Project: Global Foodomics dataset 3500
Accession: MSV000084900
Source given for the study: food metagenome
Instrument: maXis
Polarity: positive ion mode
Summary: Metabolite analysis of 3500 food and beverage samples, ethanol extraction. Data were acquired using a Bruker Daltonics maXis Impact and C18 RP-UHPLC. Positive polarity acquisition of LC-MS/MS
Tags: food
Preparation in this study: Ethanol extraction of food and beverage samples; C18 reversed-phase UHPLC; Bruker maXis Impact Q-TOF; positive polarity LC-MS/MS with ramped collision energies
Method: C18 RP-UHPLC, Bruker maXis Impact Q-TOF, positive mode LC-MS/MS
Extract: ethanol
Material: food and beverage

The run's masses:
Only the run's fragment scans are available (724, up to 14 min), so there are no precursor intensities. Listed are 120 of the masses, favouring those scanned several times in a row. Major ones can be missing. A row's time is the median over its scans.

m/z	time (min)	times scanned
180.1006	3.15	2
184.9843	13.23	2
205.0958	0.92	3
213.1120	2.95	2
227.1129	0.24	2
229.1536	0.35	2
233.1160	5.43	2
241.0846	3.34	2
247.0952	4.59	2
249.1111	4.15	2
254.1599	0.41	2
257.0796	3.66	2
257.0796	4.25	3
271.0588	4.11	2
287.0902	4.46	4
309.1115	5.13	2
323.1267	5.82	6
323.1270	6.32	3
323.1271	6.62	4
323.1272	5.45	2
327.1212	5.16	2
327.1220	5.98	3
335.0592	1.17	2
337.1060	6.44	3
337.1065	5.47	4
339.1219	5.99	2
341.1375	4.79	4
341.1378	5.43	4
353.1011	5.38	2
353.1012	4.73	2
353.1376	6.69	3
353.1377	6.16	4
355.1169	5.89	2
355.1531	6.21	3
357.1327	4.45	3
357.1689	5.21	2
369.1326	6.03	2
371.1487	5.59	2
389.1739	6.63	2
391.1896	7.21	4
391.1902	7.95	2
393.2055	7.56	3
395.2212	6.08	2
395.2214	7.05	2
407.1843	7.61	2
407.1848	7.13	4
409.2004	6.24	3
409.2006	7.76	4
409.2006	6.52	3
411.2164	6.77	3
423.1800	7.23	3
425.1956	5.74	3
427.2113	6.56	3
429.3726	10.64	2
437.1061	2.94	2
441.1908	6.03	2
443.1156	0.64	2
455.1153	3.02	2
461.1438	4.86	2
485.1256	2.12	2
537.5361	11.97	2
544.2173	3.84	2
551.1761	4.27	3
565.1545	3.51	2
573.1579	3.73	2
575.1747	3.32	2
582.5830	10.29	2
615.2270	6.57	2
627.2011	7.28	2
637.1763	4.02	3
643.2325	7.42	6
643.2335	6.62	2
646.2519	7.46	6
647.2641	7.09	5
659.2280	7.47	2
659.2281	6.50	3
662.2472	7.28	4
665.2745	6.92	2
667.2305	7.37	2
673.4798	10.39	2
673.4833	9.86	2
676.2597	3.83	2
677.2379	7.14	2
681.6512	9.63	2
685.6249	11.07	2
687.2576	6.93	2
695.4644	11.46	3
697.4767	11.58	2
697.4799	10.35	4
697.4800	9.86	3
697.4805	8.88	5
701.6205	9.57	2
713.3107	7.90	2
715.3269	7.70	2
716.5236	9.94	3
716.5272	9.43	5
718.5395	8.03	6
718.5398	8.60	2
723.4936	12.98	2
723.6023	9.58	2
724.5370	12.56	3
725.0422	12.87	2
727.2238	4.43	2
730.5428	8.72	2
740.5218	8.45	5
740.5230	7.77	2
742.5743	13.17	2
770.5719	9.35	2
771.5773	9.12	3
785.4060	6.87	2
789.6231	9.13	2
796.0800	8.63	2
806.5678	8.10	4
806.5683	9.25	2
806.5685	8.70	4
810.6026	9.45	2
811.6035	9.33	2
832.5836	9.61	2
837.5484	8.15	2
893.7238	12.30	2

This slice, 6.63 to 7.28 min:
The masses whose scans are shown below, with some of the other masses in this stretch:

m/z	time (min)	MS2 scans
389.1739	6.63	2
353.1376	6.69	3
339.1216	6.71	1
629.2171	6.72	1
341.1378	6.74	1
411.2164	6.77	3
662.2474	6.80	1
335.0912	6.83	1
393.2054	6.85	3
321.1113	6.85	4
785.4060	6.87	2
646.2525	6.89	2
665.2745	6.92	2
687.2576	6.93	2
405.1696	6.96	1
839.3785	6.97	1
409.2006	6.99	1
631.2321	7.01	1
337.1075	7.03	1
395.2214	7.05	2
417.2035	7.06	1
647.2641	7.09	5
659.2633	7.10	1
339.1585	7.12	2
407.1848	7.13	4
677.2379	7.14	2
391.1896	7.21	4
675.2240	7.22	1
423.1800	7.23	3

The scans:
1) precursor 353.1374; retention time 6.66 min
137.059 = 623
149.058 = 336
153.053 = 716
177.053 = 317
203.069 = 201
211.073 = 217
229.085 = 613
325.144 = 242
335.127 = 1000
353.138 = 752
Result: Ion C21H21O5+, likely [M+H]+ of C21H20O5; structure open. Estimated probability 0.90.
Annotated peaks:
137.059 = C8H9O2+
149.058 = C9H9O2+
153.053 = C8H9O3+
177.053 = C10H9O3+ (loss of C11H12O2)
203.069 = C12H11O3+ (loss of C9H10O2)
211.073 = C14H11O2+ (loss of C7H10O3)
229.085 = C14H13O3+ (loss of C7H8O2)
325.144 = C20H21O4+ (loss of CO)
335.127 = C21H19O4+ (loss of H2O)
353.138 = C21H21O5+ (precursor)
Candidates for C21H20O5 [M+H]+, with the chance of each:
COc1ccc(C2COc3c(ccc4c3C=CC(C)(C)O4)C2=O)c(O)c1 (0.21)
Lespeflorin G12, COc1ccc2c(c1)OCC1c3cc(O)c4c(c3OC21)C=CC(C)(C)O4 (0.06)
something else (0.73)

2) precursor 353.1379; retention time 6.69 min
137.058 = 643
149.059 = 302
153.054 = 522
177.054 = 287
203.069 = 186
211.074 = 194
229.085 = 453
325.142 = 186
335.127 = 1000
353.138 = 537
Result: Composition C21H21O5+; not identified further. Estimated probability 1.00.
Annotated peaks:
137.058 = C8H9O2+
149.059 = C9H9O2+
153.054 = C8H9O3+
177.054 = C10H9O3+ (loss of C11H12O2)
203.069 = C12H11O3+ (loss of C9H10O2)
211.074 = C14H11O2+ (loss of C7H10O3)
229.085 = C14H13O3+ (loss of C7H8O2)
325.142 = C20H21O4+ (loss of CO)
335.127 = C21H19O4+ (loss of H2O)
353.138 = C21H21O5+ (precursor)

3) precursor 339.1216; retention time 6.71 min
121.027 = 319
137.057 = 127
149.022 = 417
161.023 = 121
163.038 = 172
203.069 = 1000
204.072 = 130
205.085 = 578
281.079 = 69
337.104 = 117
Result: Composition C20H19O5+; not identified further. Estimated probability 0.97.
Annotated peaks:
121.027 = C7H5O2+
149.022 = C8H5O3+ (loss of C12H14O2)
161.023 = C9H5O3+ (loss of C11H14O2)
163.038 = C9H7O3+ (loss of C11H12O2)
203.069 = C12H11O3+ (loss of C8H8O2)
205.085 = C12H13O3+ (loss of C8H6O2)
281.079 = C17H13O4+ (loss of C3H6O)

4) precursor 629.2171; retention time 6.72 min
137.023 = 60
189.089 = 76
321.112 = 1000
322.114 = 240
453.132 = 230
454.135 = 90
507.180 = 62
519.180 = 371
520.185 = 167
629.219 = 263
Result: Candidate ion formulas, none certain: C27H37N2O15+, score 0.12.

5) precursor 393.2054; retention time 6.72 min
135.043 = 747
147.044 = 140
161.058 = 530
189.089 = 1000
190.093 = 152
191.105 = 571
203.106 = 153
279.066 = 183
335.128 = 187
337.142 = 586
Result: Ion C25H29O4+, likely [M+H]+ of C25H28O4; structure open. Estimated probability 0.97. Likely class: Isoflavonoids.
Annotated peaks:
135.043 = C8H7O2+
147.044 = C9H7O2+
161.058 = C10H9O2+
189.089 = C12H13O2+
191.105 = C12H15O2+
203.106 = C13H15O2+ (loss of C12H14O2)
335.128 = C21H19O4+ (loss of C4H10)
337.142 = C21H21O4+ (loss of C4H8)
Candidates for C25H28O4 [M+H]+, with the chance of each:
Hispaglabridin A, CC(C)=CCc1c(O)ccc(C2COc3c(ccc4c3C=CC(C)(C)O4)C2)c1O (0.11)
something else (0.89)

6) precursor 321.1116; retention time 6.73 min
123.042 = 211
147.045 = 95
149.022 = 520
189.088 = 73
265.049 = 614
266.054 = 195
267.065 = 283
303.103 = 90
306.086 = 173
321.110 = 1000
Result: Tentative composition C20H17O4+. Estimated probability 0.79.
Annotated peaks:
123.042 = C7H7O2+ (loss of C13H10O2)
149.022 = C8H5O3+ (loss of C12H12O)
189.088 = C12H13O2+ (loss of C8H4O2)
265.049 = C16H9O4+ (loss of C4H8)
267.065 = C16H11O4+ (loss of C4H6)
321.110 = C20H17O4+ (precursor)

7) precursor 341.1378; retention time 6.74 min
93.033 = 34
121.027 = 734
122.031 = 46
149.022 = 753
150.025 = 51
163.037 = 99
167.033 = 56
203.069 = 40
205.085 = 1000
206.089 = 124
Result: Ion C20H21O5+, likely [M+H]+ of C20H20O5; structure open. Estimated probability 1.00. Likely class: Linear 1,3-diarylpropanoids.
Annotated peaks:
121.027 = C7H5O2+
149.022 = C8H5O3+ (loss of C12H16O2)
163.037 = C9H7O3+ (loss of C11H14O2)
167.033 = C8H7O4+ (loss of C12H14O)
203.069 = C12H11O3+ (loss of C8H10O2)
205.085 = C12H13O3+ (loss of C8H8O2)
Candidates for C20H20O5 [M+H]+, with the chance of each:
5'-Prenyllicodione, CC(C)=CCc1cc(C(=O)CC(=O)c2ccc(O)cc2)c(O)cc1O (0.17)
Morachalcone A, CC(C)=CCc1c(O)ccc(C(=O)C=Cc2ccc(O)cc2O)c1O (0.14)
5-Deoxykievitone, CC(C)=CCc1c(O)ccc2c1OCC(c1ccc(O)cc1O)C2=O (0.12)
something else (0.57)

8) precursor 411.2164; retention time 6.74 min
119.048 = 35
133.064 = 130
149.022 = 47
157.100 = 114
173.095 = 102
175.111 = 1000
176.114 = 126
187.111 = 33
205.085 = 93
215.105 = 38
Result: Ion C25H31O5+, likely [M+H]+ of C25H30O5; structure open. Estimated probability 0.95. Likely class: Linear 1,3-diarylpropanoids.
Annotated peaks:
133.064 = C9H9O+
149.022 = C8H5O3+
157.100 = C12H13+
173.095 = C12H13O+
175.111 = C12H15O+
205.085 = C12H13O3+

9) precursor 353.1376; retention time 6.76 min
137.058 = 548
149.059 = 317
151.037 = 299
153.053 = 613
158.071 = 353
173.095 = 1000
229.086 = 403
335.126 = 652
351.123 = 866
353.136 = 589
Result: Tentative composition C21H21O5+. Estimated probability 0.73.
Annotated peaks:
137.058 = C8H9O2+
149.059 = C9H9O2+
151.037 = C8H7O3+
153.053 = C8H9O3+
173.095 = C12H13O+ (loss of C9H8O4)
229.086 = C14H13O3+ (loss of C7H8O2)
335.126 = C21H19O4+ (loss of H2O)
353.136 = C21H21O5+ (precursor)

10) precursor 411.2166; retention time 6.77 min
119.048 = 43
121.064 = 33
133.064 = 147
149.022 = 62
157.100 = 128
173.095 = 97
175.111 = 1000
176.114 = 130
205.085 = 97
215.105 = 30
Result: Ion C25H31O5+, likely [M+H]+ of C25H30O5; structure open. Estimated probability 0.95. Likely class: Linear 1,3-diarylpropanoids.
Annotated peaks:
119.048 = C8H7O+
133.064 = C9H9O+
149.022 = C8H5O3+
157.100 = C12H13+
173.095 = C12H13O+
175.111 = C12H15O+
205.085 = C12H13O3+

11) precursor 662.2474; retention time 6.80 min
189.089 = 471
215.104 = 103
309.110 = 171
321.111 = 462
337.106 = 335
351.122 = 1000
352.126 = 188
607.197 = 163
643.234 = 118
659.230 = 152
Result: Candidate ion formulas, none certain: C38H36N3O8+, score 0.27.

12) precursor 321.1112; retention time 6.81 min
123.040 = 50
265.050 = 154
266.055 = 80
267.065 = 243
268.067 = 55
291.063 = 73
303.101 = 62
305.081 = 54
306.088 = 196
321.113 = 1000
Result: Ion C20H17O4+, likely [M+H]+ of C20H16O4; structure open. Estimated probability 0.84.
Annotated peaks:
265.050 = C16H9O4+ (loss of C4H8)
267.065 = C16H11O4+ (loss of C4H6)
291.063 = C18H11O4+ (loss of C2H6)
303.101 = C20H15O3+ (loss of H2O)
305.081 = C19H13O4+ (loss of CH4)
321.113 = C20H17O4+ (precursor)
Candidates for C20H16O4 [M+H]+, with the chance of each:
CC1(C)C=Cc2cc3c(cc2O1)OCc1c-3oc2cc(O)ccc12 (0.08)
6-hydroxy-8,8-dimethyl-2-phenylpyrano[2,3-h]chromen-4-one, CC1(C)C=Cc2c(c(O)cc3c(=O)cc(-c4ccccc4)oc23)O1 (0.07)
5-Hydroxy-6'',6''-dimethylpyrano[2'',3'':7,8]flavone, CC1(C)C=Cc2c(cc(O)c3c(=O)cc(-c4ccccc4)oc23)O1 (0.04)
something else (0.81)

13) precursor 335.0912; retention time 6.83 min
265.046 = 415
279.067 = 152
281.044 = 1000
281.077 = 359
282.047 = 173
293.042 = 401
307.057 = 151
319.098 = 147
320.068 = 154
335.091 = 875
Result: Composition C20H15O5+; not identified further. Estimated probability 0.99.
Annotated peaks:
265.046 = C16H9O4+ (loss of C4H6O)
281.044 = C16H9O5+ (loss of C4H6)
281.077 = C17H13O4+ (loss of C3H2O)
293.042 = C17H9O5+ (loss of C3H6)
307.057 = C18H11O5+ (loss of C2H4)
335.091 = C20H15O5+ (precursor)
Candidates for C20H14O5 [M+H]+, with the chance of each:
C=C(C)C1Cc2cc3c(=O)c4c(oc3cc2O1)oc1cc(O)ccc14 (0.09)
C=C(C)C1Cc2cc3c(cc2O1)oc1c2ccc(O)cc2oc(=O)c31 (0.04)
something else (0.87)

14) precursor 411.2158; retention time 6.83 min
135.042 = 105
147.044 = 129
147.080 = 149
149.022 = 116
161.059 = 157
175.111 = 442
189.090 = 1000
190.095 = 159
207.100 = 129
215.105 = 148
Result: Tentative composition C25H31O5+. Estimated probability 0.57.
Annotated peaks:
135.042 = C8H7O2+
147.044 = C9H7O2+
147.080 = C10H11O+
149.022 = C8H5O3+
161.059 = C10H9O2+
175.111 = C12H15O+
189.090 = C12H13O2+
207.100 = C12H15O3+
215.105 = C14H15O2+ (loss of C11H16O3)

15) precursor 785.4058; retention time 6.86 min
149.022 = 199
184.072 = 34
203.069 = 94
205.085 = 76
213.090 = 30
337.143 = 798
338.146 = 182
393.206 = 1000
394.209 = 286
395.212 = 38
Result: Comes out with scan 5, and the two masses fit one molecule, C25H28O4, as [M+H]+ there and [2M+H]+ here. The ion is then C50H57O8+.
Annotated peaks:
149.022 = C8H5O3+
203.069 = C12H11O3+
205.085 = C12H13O3+
337.143 = C21H21O4+
393.206 = C25H29O4+

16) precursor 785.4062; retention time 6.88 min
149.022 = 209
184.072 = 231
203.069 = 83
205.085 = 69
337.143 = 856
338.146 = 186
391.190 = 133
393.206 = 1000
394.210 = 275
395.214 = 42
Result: Appears at about the same time as scan 5, and the two masses fit one molecule, C25H28O4, as [M+H]+ there and [2M+H]+ here. The ion is then C50H57O8+.
Annotated peaks:
149.022 = C8H5O3+
203.069 = C12H11O3+
205.085 = C12H13O3+
337.143 = C21H21O4+
391.190 = C25H27O4+
393.206 = C25H29O4+

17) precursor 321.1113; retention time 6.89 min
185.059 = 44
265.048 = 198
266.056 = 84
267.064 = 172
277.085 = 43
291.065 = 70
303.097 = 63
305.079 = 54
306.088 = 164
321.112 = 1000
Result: Composition C20H17O4+; not identified further. Estimated probability 1.00.
Annotated peaks:
185.059 = C12H9O2+ (loss of C8H8O2)
265.048 = C16H9O4+ (loss of C4H8)
267.064 = C16H11O4+ (loss of C4H6)
277.085 = C18H13O3+ (loss of C2H4O)
291.065 = C18H11O4+ (loss of C2H6)
303.097 = C20H15O3+ (loss of H2O)
305.079 = C19H13O4+ (loss of CH4)
321.112 = C20H17O4+ (precursor)

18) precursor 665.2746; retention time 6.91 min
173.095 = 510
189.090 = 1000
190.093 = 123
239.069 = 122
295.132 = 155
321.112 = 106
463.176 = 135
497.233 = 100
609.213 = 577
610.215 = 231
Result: Precursor loses C4H8 to 609.213. Candidate ion formulas, none certain: C28H45N2O16+, score 0.16.

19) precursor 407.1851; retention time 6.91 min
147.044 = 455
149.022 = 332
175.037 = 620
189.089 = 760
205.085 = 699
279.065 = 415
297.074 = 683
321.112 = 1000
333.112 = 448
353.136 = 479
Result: Tentative composition C25H27O5+. Estimated probability 0.62.
Annotated peaks:
147.044 = C9H7O2+
149.022 = C8H5O3+
175.037 = C10H7O3+
189.089 = C12H13O2+
205.085 = C12H13O3+
279.065 = C17H11O4+ (loss of C8H16O)
297.074 = C17H13O5+ (loss of C8H14)
321.112 = C20H17O4+ (loss of C5H10O)
333.112 = C21H17O4+ (loss of C4H10O)
353.136 = C21H21O5+ (loss of C4H6)
Candidates for C25H26O5 [M+H]+, with the chance of each:
Shamixanthone, C=C(C)C1COc2c(C)cc3oc4c(CC=C(C)C)ccc(O)c4c(=O)c3c2C1O (0.15)
C=CC(=C)Cc1cc(C2Oc3cc(O)c(CC=C(C)C)cc3C(=O)C2O)ccc1O (0.06)
something else (0.79)

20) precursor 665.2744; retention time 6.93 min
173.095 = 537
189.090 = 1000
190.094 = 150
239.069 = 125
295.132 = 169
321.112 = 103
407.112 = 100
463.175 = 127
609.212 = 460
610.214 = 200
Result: Precursor loses C4H8 to 609.212. Candidate ion formulas, none certain: C28H45N2O16+, score 0.15.

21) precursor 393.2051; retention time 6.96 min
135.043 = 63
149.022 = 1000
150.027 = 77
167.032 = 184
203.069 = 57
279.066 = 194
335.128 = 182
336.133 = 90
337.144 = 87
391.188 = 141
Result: Tentatively Glabrol, CC(C)=CCc1cc(C2CC(=O)c3ccc(O)c(CC=C(C)C)c3O2)ccc1O (C25H28O4, [M+H]+). Estimated probability 0.66.
Annotated peaks:
135.043 = C8H7O2+
149.022 = C8H5O3+
167.032 = C8H7O4+
203.069 = C12H11O3+ (loss of C13H18O)
335.128 = C21H19O4+ (loss of C4H10)
337.144 = C21H21O4+ (loss of C4H8)
Candidates for C25H28O4 [M+H]+, with the chance of each:
Glabrol, CC(C)=CCc1cc(C2CC(=O)c3ccc(O)c(CC=C(C)C)c3O2)ccc1O (0.66)
something else (0.34)

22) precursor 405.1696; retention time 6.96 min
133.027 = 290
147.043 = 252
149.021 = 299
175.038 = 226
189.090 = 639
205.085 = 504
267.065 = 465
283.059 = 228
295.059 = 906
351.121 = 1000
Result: Ion C25H25O5+, likely [M+H]+ of C25H24O5; structure open. Estimated probability 0.76.
Annotated peaks:
133.027 = C8H5O2+
147.043 = C9H7O2+
175.038 = C10H7O3+
189.090 = C12H13O2+
205.085 = C12H13O3+
267.065 = C16H11O4+ (loss of C9H14O)
283.059 = C16H11O5+ (loss of C9H14)
295.059 = C17H11O5+ (loss of C8H14)
351.121 = C21H19O5+ (loss of C4H6)

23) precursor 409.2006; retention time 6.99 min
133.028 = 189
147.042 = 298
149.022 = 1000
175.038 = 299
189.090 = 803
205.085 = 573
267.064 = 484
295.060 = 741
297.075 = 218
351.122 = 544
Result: Ion C25H29O5+, likely [M+H]+ of C25H28O5; structure open. Estimated probability 0.83.
Annotated peaks:
133.028 = C8H5O2+
147.042 = C9H7O2+
149.022 = C8H5O3+
175.038 = C10H7O3+
189.090 = C12H13O2+
205.085 = C12H13O3+
267.064 = C16H11O4+ (loss of C9H18O)
295.060 = C17H11O5+ (loss of C8H18)
297.075 = C17H13O5+ (loss of C8H16)
351.122 = C21H19O5+ (loss of C4H10)
Candidates for C25H28O5 [M+H]+, with the chance of each:
Glycyrdione A, CC(C)=CCc1cc(C(=O)CC(=O)c2cc(CC=C(C)C)c(O)cc2O)ccc1O (0.15)
CC(C)=CCc1c(O)ccc(C2COc3c(ccc(O)c3CC=C(C)C)C2=O)c1O (0.07)
CC(C)=CCc1cc(C2COc3c(ccc(O)c3CC=C(C)C)C2=O)c(O)cc1O (0.03)
something else (0.75)

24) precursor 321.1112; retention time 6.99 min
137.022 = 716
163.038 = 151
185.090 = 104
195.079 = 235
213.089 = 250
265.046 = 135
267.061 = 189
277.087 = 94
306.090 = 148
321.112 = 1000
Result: [M+H]+ of C20H16O4; a weak lead is Corylin, CC1(C)C=Cc2cc(-c3coc4cc(O)ccc4c3=O)ccc2O1 or something close to it. Estimated probability 0.62.
Annotated peaks:
137.022 = C7H5O3+ (loss of C13H12O)
163.038 = C9H7O3+ (loss of C11H10O)
195.079 = C14H11O+ (loss of C6H6O3)
213.089 = C14H13O2+ (loss of C6H4O2)
265.046 = C16H9O4+ (loss of C4H8)
267.061 = C16H11O4+ (loss of C4H6)
321.112 = C20H17O4+ (precursor)
Candidates for C20H16O4 [M+H]+, with the chance of each:
Corylin, CC1(C)C=Cc2cc(-c3coc4cc(O)ccc4c3=O)ccc2O1 (0.27)
something else (0.73)

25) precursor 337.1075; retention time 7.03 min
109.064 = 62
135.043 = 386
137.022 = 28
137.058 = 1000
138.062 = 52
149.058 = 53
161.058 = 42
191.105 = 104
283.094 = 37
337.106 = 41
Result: Tentative composition C20H17O5+. Estimated probability 0.72.
Annotated peaks:
109.064 = C7H9O+
135.043 = C8H7O2+
137.058 = C8H9O2+
149.058 = C9H9O2+ (loss of C11H8O3)
161.058 = C10H9O2+ (loss of C10H8O3)
337.106 = C20H17O5+ (precursor)

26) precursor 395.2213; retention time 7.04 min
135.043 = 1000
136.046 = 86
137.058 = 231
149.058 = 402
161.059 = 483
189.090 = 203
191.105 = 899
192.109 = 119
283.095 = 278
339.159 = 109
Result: Ion C25H31O4+, likely [M+H]+ of C25H30O4; structure open. Estimated probability 0.95. Likely class: Isoflavonoids.
Annotated peaks:
135.043 = C8H7O2+
137.058 = C8H9O2+
149.058 = C9H9O2+
161.059 = C10H9O2+
189.090 = C12H13O2+
191.105 = C12H15O2+
283.095 = C17H15O4+ (loss of C8H16)
339.159 = C21H23O4+ (loss of C4H8)

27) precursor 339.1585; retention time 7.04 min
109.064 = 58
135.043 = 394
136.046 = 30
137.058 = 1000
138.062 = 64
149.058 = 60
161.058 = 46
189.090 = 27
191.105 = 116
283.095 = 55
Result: Ion C21H23O4+, likely [M+H]+ of C21H22O4; structure open. Estimated probability 0.71. Likely class: Isoflavonoids.
Annotated peaks:
109.064 = C7H9O+
135.043 = C8H7O2+
137.058 = C8H9O2+
149.058 = C9H9O2+ (loss of C12H14O2)
161.058 = C10H9O2+ (loss of C11H14O2)
191.105 = C12H15O2+ (loss of C9H8O2)
283.095 = C17H15O4+ (loss of C4H8)
Candidates for C21H22O4 [M+H]+, with the chance of each:
COc1ccc2c(c1)OC1c3cc(CC=C(C)C)c(O)cc3OCC21 (in silico) (0.11)
COc1ccc2c(c1)OCC1c3cc(CC=C(C)C)c(O)cc3OC21 (0.10)
Licoagrocarpin, COc1ccc2c(c1)OC1c3ccc(O)c(CC=C(C)C)c3OCC21 (0.07)
COc1ccc2c(c1)OC1c3cc4c(cc3OCC21)OC(C)(C)CC4 (in silico) (0.03)
something else (0.69)

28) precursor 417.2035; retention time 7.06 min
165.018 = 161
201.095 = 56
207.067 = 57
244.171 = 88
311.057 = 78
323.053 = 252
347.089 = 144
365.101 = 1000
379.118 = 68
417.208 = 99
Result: Appears at about the same time as scan 26, and together they fit one molecule, C25H30O4, as [M+H]+ there and [M+Na]+ here. The ion is then C25H30NaO4+.

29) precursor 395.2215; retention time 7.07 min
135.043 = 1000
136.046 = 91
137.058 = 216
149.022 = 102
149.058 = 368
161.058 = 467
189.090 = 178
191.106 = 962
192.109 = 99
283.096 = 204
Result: Ion C25H31O4+, likely [M+H]+ of C25H30O4; structure open. Estimated probability 0.95. Likely class: Isoflavonoids.
Annotated peaks:
135.043 = C8H7O2+
137.058 = C8H9O2+
149.022 = C8H5O3+
149.058 = C9H9O2+
161.058 = C10H9O2+
189.090 = C12H13O2+
191.106 = C12H15O2+
283.096 = C17H15O4+ (loss of C8H16)

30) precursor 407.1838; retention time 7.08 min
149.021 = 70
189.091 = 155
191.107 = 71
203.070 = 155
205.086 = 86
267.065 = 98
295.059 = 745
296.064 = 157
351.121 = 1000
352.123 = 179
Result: Ion C25H27O5+, likely [M+H]+ of C25H26O5; structure open. Estimated probability 0.93. Likely class: Isoflavonoids.
Annotated peaks:
149.021 = C8H5O3+
203.070 = C12H11O3+
205.086 = C12H13O3+
267.065 = C16H11O4+ (loss of C9H16O)
295.059 = C17H11O5+ (loss of C8H16)
351.121 = C21H19O5+ (loss of C4H8)

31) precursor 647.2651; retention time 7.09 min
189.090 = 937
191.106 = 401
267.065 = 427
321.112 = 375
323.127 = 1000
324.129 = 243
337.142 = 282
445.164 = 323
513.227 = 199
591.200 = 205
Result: Precursor loses C4H8 to 591.200.

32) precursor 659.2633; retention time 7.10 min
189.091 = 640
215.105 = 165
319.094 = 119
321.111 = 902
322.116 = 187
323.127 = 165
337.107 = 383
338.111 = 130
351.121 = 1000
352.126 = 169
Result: Candidate ion formulas, none certain: C41H39O8+, score 0.28.

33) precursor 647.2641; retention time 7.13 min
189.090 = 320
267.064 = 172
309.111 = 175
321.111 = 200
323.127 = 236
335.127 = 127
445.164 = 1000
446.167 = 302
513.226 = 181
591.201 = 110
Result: Precursor loses C4H8 to 591.201. Candidate ion formulas, none certain: C40H39O8+, score 0.14.

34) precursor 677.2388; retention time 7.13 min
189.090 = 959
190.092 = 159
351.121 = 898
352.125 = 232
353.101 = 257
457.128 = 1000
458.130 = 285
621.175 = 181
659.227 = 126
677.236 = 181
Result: Precursor loses H2O to 659.227, C4H8 to 621.175. Candidate ion formulas, none certain: C28H41N2O17+, score 0.50; C40H37O10+, score 0.46.

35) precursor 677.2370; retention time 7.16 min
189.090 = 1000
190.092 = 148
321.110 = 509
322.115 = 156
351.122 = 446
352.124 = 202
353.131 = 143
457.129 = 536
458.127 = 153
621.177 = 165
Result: Precursor loses C12H20O10 to 353.131. Candidate ion formulas, none certain: C28H41N2O17+, score 0.18.

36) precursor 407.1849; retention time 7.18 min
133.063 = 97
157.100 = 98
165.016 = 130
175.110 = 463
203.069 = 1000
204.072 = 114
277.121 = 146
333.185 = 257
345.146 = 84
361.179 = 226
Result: Ion C25H27O5+, likely [M+H]+ of C25H26O5; structure open. Estimated probability 0.82.
Annotated peaks:
133.063 = C9H9O+
157.100 = C12H13+
165.016 = C8H5O4+
175.110 = C12H15O+
203.069 = C12H11O3+
277.121 = C19H17O2+ (loss of C6H10O3)
333.185 = C23H25O2+ (loss of C2H2O3)
345.146 = C23H21O3+ (loss of C2H6O2)
361.179 = C24H25O3+ (loss of CH2O2)
Candidates for C25H26O5 [M+H]+, with the chance of each:
Kanzonol Z, CC(C)=CCc1cc(C2Oc3c(ccc4c3C=CC(C)(C)O4)C(=O)C2O)ccc1O (0.08)
CC1(C)C=Cc2c(ccc3c2OC(c2ccc4c(c2)CCC(C)(C)O4)C(O)C3=O)O1 (in silico) (0.03)
something else (0.89)

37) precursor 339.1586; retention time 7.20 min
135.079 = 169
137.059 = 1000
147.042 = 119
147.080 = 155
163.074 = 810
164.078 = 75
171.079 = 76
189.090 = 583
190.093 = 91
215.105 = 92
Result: Ion C21H23O4+, likely [M+H]+ of C21H22O4; structure open. Estimated probability 0.93.
Annotated peaks:
135.079 = C9H11O+
137.059 = C8H9O2+
147.042 = C9H7O2+ (loss of C12H16O2)
147.080 = C10H11O+ (loss of C11H12O3)
163.074 = C10H11O2+ (loss of C11H12O2)
171.079 = C12H11O+ (loss of C9H12O3)
189.090 = C12H13O2+ (loss of C9H10O2)
215.105 = C14H15O2+ (loss of C7H8O2)
Candidates for C21H22O4 [M+H]+, with the chance of each:
4'-methoxyglabridin, COc1ccc(C2COc3c(ccc4c3C=CC(C)(C)O4)C2)c(O)c1 (0.14)
2'-O-Methylglabridin, COc1cc(O)ccc1C1COc2c(ccc3c2C=CC(C)(C)O3)C1 (0.07)
something else (0.79)

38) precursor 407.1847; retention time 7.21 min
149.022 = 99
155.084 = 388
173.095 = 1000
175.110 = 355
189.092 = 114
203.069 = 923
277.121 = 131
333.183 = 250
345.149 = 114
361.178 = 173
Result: Ion C25H27O5+, likely [M+H]+ of C25H26O5; structure open. Estimated probability 0.82.
Annotated peaks:
149.022 = C8H5O3+
155.084 = C12H11+
173.095 = C12H13O+
175.110 = C12H15O+
203.069 = C12H11O3+
277.121 = C19H17O2+ (loss of C6H10O3)
333.183 = C23H25O2+ (loss of C2H2O3)
361.178 = C24H25O3+ (loss of CH2O2)
Candidates for C25H26O5 [M+H]+, with the chance of each:
Kanzonol Z, CC(C)=CCc1cc(C2Oc3c(ccc4c3C=CC(C)(C)O4)C(=O)C2O)ccc1O (0.08)
CC1(C)C=Cc2c(ccc3c2OC(c2ccc4c(c2)CCC(C)(C)O4)C(O)C3=O)O1 (in silico) (0.03)
something else (0.89)

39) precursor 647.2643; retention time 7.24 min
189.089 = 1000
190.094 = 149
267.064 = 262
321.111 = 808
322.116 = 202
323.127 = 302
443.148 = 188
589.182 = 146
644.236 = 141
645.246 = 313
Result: Candidate ion formulas, none certain: C31H44NaO13+, score 0.11.

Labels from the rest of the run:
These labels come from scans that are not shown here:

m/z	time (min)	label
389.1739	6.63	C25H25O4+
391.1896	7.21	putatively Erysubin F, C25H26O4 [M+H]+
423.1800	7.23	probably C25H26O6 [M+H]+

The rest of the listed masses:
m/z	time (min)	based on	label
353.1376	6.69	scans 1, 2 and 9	probably C21H20O5 [M+H]+
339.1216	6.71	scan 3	C20H19O5+
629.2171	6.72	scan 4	not assigned
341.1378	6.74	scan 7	probably C20H20O5 [M+H]+
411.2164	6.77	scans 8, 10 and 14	probably C25H30O5 [M+H]+
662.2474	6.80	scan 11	not assigned
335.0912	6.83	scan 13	C20H15O5+
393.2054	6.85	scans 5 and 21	tentatively Glabrol, C25H28O4 [M+H]+
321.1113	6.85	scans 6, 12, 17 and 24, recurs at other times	tentatively Corylin or an isomer, C20H16O4 [M+H]+ (perhaps background, or a peak's tail)
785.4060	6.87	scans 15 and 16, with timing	probably [2M+H]+ of the molecule that gives 393.2054 (tentatively Glabrol)
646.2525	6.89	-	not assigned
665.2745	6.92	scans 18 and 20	not assigned
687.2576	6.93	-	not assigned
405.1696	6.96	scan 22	probably C25H24O5 [M+H]+
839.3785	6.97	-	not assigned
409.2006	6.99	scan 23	probably C25H28O5 [M+H]+
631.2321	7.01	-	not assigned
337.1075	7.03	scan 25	tentatively C20H17O5+
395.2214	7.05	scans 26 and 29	probably C25H30O4 [M+H]+
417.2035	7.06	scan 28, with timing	probably [M+Na]+ of the molecule that gives 395.2214 (C25H30O4)
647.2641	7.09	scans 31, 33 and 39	not assigned
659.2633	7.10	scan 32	not assigned
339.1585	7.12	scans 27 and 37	probably C21H22O4 [M+H]+
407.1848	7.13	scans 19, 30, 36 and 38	probably C25H26O5 [M+H]+
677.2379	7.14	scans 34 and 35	not assigned
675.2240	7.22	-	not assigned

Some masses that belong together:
- At 6.85 min, 2 masses probably come from one molecule, tentatively Glabrol (C25H28O4): 393.2054 [M+H]+ and 785.4060 [2M+H]+.
- At 7.05 min, 2 masses probably come from one molecule, C25H30O4: 395.2214 [M+H]+ and 417.2035 [M+Na]+.